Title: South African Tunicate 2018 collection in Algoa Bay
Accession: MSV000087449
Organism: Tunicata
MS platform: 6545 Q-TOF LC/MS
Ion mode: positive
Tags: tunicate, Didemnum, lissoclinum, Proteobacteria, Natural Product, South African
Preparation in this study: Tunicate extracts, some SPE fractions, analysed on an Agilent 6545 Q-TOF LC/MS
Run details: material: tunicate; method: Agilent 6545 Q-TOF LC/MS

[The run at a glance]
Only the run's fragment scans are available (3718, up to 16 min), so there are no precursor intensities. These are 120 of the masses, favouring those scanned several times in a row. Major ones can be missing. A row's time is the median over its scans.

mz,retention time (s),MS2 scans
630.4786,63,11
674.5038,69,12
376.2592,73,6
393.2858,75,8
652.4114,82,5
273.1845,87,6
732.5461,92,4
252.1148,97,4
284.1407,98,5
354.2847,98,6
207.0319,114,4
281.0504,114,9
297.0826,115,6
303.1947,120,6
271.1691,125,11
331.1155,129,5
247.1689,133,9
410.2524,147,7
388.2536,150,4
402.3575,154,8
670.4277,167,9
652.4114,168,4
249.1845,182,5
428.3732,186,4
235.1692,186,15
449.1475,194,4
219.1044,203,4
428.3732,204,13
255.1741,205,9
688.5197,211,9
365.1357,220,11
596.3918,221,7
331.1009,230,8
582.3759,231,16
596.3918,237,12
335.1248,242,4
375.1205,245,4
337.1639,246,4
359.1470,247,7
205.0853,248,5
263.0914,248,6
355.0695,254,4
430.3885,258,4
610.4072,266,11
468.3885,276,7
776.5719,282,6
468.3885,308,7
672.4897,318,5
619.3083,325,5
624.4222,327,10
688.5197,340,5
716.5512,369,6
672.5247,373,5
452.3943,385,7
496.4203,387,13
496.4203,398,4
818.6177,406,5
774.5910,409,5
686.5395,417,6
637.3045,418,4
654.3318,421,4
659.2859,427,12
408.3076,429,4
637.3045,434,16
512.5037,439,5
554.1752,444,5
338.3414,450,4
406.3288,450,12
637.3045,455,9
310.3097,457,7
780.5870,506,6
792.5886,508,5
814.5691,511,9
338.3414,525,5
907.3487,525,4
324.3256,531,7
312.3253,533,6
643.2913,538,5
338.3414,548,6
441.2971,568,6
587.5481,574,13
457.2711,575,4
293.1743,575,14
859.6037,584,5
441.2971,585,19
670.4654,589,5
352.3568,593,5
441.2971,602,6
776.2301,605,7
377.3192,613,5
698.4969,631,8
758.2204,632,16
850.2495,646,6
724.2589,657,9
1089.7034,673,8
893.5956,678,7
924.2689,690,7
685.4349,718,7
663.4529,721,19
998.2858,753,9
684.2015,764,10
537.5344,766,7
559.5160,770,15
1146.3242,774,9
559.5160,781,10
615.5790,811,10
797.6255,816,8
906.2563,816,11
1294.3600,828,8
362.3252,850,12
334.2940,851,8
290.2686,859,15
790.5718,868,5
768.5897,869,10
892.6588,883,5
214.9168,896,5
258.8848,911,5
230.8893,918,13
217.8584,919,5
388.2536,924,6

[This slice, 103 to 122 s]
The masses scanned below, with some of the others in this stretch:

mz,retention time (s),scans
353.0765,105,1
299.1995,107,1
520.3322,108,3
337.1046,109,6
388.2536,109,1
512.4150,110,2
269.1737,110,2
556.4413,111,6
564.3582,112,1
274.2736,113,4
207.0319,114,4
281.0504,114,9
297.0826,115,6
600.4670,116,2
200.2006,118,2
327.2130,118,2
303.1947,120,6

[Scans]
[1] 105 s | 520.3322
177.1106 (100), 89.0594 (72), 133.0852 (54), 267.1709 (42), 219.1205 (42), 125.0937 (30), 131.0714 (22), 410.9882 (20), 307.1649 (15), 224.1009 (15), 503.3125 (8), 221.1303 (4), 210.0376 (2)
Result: Ion formula C22H50NO12+; adduct and structure open.

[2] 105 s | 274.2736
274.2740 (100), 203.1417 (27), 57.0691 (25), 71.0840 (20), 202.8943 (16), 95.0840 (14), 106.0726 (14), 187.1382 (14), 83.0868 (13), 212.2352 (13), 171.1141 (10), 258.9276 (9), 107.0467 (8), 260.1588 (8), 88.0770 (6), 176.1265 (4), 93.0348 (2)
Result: Tentative composition C16H36NO2+.

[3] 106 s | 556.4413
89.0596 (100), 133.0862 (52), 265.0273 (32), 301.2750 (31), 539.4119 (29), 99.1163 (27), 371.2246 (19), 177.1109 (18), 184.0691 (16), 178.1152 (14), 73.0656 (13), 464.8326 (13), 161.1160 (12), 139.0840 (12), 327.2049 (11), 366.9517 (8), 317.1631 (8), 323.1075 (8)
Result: Ion C28H62NO9+, likely [M+NH4]+ of C28H58O9; structure open. Estimated probability 0.90. Class: Organooxygen compounds.
Structure candidates for C28H58O9 [M+NH4]+, most likely first: Octaethylene glycol monododecyl ether, CCCCCCCCCCCCOCCOCCOCCOCCOCCOCCOCCOCCO: 0.50 | none of these: 0.50
Assigned peaks: 73.0656 C4H9O+ | 89.0596 C4H9O2+ | 99.1163 C7H15+ | 133.0862 C6H13O3+ | 301.2750 C18H37O3+

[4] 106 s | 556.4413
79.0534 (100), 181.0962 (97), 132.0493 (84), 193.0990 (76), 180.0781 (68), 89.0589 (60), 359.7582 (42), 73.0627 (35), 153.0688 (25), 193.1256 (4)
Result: Ion formula C28H62NO9+; adduct and structure open. This scan alone may not settle the call.

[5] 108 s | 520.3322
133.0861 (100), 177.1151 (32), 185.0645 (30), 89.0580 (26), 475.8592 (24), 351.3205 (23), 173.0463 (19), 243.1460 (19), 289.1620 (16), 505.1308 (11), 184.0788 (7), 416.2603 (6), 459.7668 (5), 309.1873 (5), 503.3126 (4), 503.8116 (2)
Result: Tentative composition C22H50NO12+. Estimated probability 0.74.
Assigned peaks: 133.0861 C6H13O3+ | 173.0463 C10H7NO2+• | 177.1151 C11H15NO+• | 185.0645 C5H13O7+

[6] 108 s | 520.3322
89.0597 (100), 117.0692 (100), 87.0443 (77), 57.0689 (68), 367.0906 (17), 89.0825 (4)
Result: [M+NH4]+ of C22H46O12, probably undecaethylene glycol, OCCOCCOCCOCCOCCOCCOCCOCCOCCOCCOCCO. Estimated probability 0.83.
Structure candidates for C22H46O12 [M+NH4]+, most likely first: undecaethylene glycol, OCCOCCOCCOCCOCCOCCOCCOCCOCCOCCOCCO: 0.83 | none of these: 0.17
Assigned peaks: 57.0689 C4H9+ | 87.0443 C4H7O2+ | 89.0597 C4H9O2+ (piece *CCOCCO) | 117.0692 C9H9+

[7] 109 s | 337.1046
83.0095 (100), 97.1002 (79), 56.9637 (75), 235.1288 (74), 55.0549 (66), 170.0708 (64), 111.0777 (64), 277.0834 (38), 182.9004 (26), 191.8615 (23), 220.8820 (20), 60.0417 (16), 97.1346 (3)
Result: Tentative composition C18H18NaO5+. This scan alone may not settle the call. Estimated probability 0.79.
Structure candidates for C18H18O5 [M+Na]+, most likely first: 2-(3,4-diethoxybenzoyl)benzoic acid, CCOc1ccc(C(=O)c2ccccc2C(=O)O)cc1OCC: 0.15 | none of these: 0.85
Assigned peaks: 55.0549 C4H7+ | 83.0095 C2H4NaO2+ | 97.1002 C7H13+ | 170.0708 C10H11NaO+• | 277.0834 C16H14NaO3+ loss of C2H4O2

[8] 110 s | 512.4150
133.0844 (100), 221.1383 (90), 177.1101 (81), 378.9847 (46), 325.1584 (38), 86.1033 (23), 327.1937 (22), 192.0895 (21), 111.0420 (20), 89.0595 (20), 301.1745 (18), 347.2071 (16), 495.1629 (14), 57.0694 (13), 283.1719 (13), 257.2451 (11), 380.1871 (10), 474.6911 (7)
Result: Ion C26H58NO8+, likely [M+NH4]+ of C26H54O8; structure open. Much of the strong signal is not assigned to this ion.

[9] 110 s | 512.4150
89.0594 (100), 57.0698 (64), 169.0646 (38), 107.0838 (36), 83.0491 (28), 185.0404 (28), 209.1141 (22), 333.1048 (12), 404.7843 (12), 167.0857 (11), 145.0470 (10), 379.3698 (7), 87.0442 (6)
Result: Tentatively Dodecylheptaglycol, CCCCCCCCCCCCOCCOCCOCCOCCOCCOCCOCCO or a related isomer (C26H54O8, [M+NH4]+). Estimated probability 0.57. Class: Organooxygen compounds. This scan alone may not settle the call.
Assigned peaks: 57.0698 C4H9+ | 83.0491 C5H7O+ | 87.0442 C4H7O2+ | 89.0594 C4H9O2+ | 167.0857 C13H11+

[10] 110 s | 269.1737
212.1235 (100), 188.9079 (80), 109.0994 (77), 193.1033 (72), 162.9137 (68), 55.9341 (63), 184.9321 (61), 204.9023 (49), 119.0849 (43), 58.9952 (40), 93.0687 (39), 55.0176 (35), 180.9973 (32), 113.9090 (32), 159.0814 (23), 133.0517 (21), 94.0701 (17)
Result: By mass alone: 119.0849 C9H11+, 55.0176 C3H3O+. Formula: undetermined. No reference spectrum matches.

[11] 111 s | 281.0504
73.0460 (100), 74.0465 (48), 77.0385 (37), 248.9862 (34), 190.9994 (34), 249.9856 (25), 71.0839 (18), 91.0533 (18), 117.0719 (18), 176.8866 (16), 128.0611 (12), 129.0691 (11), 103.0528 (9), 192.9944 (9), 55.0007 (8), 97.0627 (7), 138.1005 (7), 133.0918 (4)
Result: By mass alone: 91.0533 C7H7+, 77.0385 C6H5+. Formula: undetermined. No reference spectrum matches.

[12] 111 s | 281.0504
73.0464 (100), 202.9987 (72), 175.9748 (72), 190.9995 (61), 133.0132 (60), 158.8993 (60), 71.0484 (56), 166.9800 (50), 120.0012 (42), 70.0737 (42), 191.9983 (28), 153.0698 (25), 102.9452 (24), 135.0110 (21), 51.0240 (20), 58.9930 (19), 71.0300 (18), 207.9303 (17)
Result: Reads as siloxane background ion. This scan alone may not settle the call. Estimated probability 0.93.

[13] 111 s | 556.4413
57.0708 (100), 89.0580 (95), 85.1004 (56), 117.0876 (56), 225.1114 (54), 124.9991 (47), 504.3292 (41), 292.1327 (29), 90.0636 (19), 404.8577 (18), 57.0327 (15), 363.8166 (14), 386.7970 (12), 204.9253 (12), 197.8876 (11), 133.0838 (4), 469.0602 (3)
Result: Tentatively Octaethylene glycol monododecyl ether, CCCCCCCCCCCCOCCOCCOCCOCCOCCOCCOCCOCCO or a related isomer (C28H58O9, [M+NH4]+). Much of the strong signal is not assigned to this ion.

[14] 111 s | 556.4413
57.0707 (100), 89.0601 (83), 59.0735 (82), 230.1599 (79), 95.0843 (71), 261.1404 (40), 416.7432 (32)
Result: Tentative composition C28H62NO9+. Estimated probability 0.71.
Assigned peaks: 57.0707 C4H9+ | 89.0601 C4H9O2+

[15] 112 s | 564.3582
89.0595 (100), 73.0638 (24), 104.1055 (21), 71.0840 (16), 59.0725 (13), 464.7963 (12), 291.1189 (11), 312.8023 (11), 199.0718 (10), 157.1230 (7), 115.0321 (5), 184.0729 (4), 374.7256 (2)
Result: [M+NH4]+ of C24H50O13, probably dodecaethylene glycol, OCCOCCOCCOCCOCCOCCOCCOCCOCCOCCOCCOCCO. Estimated probability 0.83.
Structure candidates for C24H50O13 [M+NH4]+, most likely first: dodecaethylene glycol, OCCOCCOCCOCCOCCOCCOCCOCCOCCOCCOCCOCCO: 0.83 | none of these: 0.17
Assigned peaks: 73.0638 C4H9O+ | 89.0595 C4H9O2+ (piece *CCOCCO) | 157.1230 C9H17O2+

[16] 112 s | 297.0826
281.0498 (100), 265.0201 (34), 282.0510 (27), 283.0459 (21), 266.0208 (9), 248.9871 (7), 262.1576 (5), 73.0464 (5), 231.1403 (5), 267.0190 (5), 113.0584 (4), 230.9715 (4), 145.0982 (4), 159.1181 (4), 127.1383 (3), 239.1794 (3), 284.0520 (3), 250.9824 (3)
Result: Reads as siloxane background ion. Estimated probability 0.95.

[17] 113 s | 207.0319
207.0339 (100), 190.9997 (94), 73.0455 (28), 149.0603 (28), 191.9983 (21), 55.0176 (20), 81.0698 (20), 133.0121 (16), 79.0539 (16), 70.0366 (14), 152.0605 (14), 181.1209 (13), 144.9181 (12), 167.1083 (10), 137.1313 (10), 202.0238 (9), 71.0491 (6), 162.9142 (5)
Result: By mass alone: 81.0698 C6H9+, 79.0539 C6H7+, 71.0491 C4H7O+, 55.0176 C3H3O+. Formula: undetermined. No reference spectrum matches.

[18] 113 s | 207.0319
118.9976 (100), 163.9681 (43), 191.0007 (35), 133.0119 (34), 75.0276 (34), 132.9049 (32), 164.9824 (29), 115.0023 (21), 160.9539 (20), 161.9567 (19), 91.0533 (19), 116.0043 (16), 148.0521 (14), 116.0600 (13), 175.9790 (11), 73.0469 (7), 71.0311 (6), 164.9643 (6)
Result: By mass alone: 115.0023 C4H3O4+, 91.0533 C7H7+. Formula: undetermined. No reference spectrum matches.

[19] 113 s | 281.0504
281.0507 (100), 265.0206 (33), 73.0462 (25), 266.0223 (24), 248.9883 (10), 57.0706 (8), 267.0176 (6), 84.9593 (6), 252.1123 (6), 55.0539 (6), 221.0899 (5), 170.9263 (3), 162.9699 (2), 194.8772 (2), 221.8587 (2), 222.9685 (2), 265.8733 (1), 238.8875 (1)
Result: By mass alone: 57.0706 C4H9+, 55.0539 C4H7+. Formula: undetermined. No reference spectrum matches.

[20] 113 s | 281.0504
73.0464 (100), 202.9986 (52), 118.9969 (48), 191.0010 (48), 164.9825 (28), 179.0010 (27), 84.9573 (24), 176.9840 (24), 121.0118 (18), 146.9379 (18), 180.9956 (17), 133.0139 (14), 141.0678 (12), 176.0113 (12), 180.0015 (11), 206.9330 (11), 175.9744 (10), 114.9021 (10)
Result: Reads as siloxane background ion. This scan alone may not settle the call. Estimated probability 0.93.

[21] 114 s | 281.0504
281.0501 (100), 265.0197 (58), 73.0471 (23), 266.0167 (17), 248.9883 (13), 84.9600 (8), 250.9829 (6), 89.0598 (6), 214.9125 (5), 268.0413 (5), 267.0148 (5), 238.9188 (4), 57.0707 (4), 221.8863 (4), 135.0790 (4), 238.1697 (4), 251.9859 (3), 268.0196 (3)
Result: By mass alone: 89.0598 C4H9O2+, 57.0707 C4H9+. Formula: undetermined. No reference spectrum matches.

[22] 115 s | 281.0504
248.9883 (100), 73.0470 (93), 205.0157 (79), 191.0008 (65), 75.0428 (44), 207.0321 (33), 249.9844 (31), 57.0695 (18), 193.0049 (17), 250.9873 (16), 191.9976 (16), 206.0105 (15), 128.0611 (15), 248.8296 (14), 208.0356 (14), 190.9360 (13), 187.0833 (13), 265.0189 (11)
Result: Reads as siloxane background ion. Estimated probability 0.95.

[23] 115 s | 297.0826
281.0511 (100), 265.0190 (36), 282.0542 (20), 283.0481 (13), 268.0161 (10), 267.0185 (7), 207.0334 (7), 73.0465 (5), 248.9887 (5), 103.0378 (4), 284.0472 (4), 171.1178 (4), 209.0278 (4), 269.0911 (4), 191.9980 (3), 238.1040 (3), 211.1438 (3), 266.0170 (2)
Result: Reads as siloxane background ion. Estimated probability 0.95.

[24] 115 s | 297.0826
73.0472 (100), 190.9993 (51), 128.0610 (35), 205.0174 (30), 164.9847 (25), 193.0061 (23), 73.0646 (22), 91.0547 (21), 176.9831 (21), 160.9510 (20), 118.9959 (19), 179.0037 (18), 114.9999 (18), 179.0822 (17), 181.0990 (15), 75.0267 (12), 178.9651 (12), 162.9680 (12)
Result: Reads as siloxane background ion. This scan alone may not settle the call. Estimated probability 0.93.

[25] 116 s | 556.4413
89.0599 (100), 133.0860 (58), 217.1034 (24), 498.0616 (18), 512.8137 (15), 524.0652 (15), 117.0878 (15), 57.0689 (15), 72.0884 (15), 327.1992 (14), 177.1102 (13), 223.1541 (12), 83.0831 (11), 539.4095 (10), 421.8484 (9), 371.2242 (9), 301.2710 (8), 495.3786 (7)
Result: Likely Octaethylene glycol monododecyl ether, CCCCCCCCCCCCOCCOCCOCCOCCOCCOCCOCCOCCO or a close isomer (C28H58O9, [M+NH4]+). Estimated probability 0.74.
Assigned peaks: 57.0689 C4H9+ | 89.0599 C4H9O2+ | 133.0860 C6H13O3+ | 223.1541 C10H23O5+

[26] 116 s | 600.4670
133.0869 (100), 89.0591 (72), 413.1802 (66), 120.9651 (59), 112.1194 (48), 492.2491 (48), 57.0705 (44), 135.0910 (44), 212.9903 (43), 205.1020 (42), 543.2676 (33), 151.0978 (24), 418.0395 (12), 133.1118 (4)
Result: Ion formula C30H66NO10+; adduct and structure open.

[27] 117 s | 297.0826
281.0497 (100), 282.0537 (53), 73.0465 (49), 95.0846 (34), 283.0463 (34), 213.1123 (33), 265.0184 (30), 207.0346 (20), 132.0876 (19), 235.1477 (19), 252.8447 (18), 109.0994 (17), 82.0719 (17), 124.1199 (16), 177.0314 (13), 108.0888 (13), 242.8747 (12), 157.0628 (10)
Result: Reads as siloxane background ion. This scan alone may not settle the call. Estimated probability 0.93.

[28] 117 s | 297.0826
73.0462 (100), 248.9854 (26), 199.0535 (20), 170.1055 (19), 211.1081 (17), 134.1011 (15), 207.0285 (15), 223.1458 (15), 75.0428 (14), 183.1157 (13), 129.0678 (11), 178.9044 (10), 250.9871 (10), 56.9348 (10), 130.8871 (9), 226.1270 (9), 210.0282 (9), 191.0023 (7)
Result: Reads as siloxane background ion. This scan alone may not settle the call. Estimated probability 0.93.

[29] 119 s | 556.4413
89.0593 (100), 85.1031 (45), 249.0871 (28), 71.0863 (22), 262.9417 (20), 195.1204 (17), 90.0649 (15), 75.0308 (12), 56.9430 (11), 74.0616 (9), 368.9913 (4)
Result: Likely Octaethylene glycol monododecyl ether, CCCCCCCCCCCCOCCOCCOCCOCCOCCOCCOCCOCCO or a close isomer (C28H58O9, [M+NH4]+). Much of the strong signal is not assigned to this ion.

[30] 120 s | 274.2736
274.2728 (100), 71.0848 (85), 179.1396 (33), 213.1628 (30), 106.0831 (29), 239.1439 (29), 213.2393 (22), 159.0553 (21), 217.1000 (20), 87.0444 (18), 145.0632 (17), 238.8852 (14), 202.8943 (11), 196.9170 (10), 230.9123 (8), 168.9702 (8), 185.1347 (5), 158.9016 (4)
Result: Ion formula C16H36NO2+; adduct and structure open. Much of the strong signal is not assigned to this ion.

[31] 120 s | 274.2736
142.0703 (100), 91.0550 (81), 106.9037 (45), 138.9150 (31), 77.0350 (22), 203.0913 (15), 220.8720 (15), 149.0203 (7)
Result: Tentative composition C16H36NO2+. Much of the strong signal is not assigned to this ion.

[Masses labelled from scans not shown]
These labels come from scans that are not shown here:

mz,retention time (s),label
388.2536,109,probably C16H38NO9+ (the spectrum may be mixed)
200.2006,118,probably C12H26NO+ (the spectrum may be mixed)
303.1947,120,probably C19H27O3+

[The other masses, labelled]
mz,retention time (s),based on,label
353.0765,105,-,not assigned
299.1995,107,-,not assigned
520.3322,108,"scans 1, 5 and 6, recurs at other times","likely undecaethylene glycol, C22H46O12 [M+NH4]+, usually a lab contaminant (perhaps background, or a peak's tail)"
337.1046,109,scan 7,tentatively C18H18NaO5+
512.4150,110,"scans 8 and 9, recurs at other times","tentatively Dodecylheptaglycol or an isomer, C26H54O8 [M+NH4]+, usually a lab contaminant (perhaps background, or a peak's tail)"
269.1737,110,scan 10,not assigned
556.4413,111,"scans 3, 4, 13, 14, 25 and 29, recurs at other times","likely Octaethylene glycol monododecyl ether or an isomer, C28H58O9 [M+NH4]+, usually a lab contaminant (perhaps background, or a peak's tail)"
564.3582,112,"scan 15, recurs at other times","likely dodecaethylene glycol, C24H50O13 [M+NH4]+, usually a lab contaminant (perhaps background, or a peak's tail)"
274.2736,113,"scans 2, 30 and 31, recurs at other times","tentatively C16H36NO2+ (perhaps background, or a peak's tail)"
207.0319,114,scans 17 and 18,not assigned
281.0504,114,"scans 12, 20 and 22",probably a siloxane background ion
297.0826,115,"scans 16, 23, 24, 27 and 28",probably a siloxane background ion
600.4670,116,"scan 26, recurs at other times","probably C30H66NO10+ (perhaps background, or a peak's tail)"
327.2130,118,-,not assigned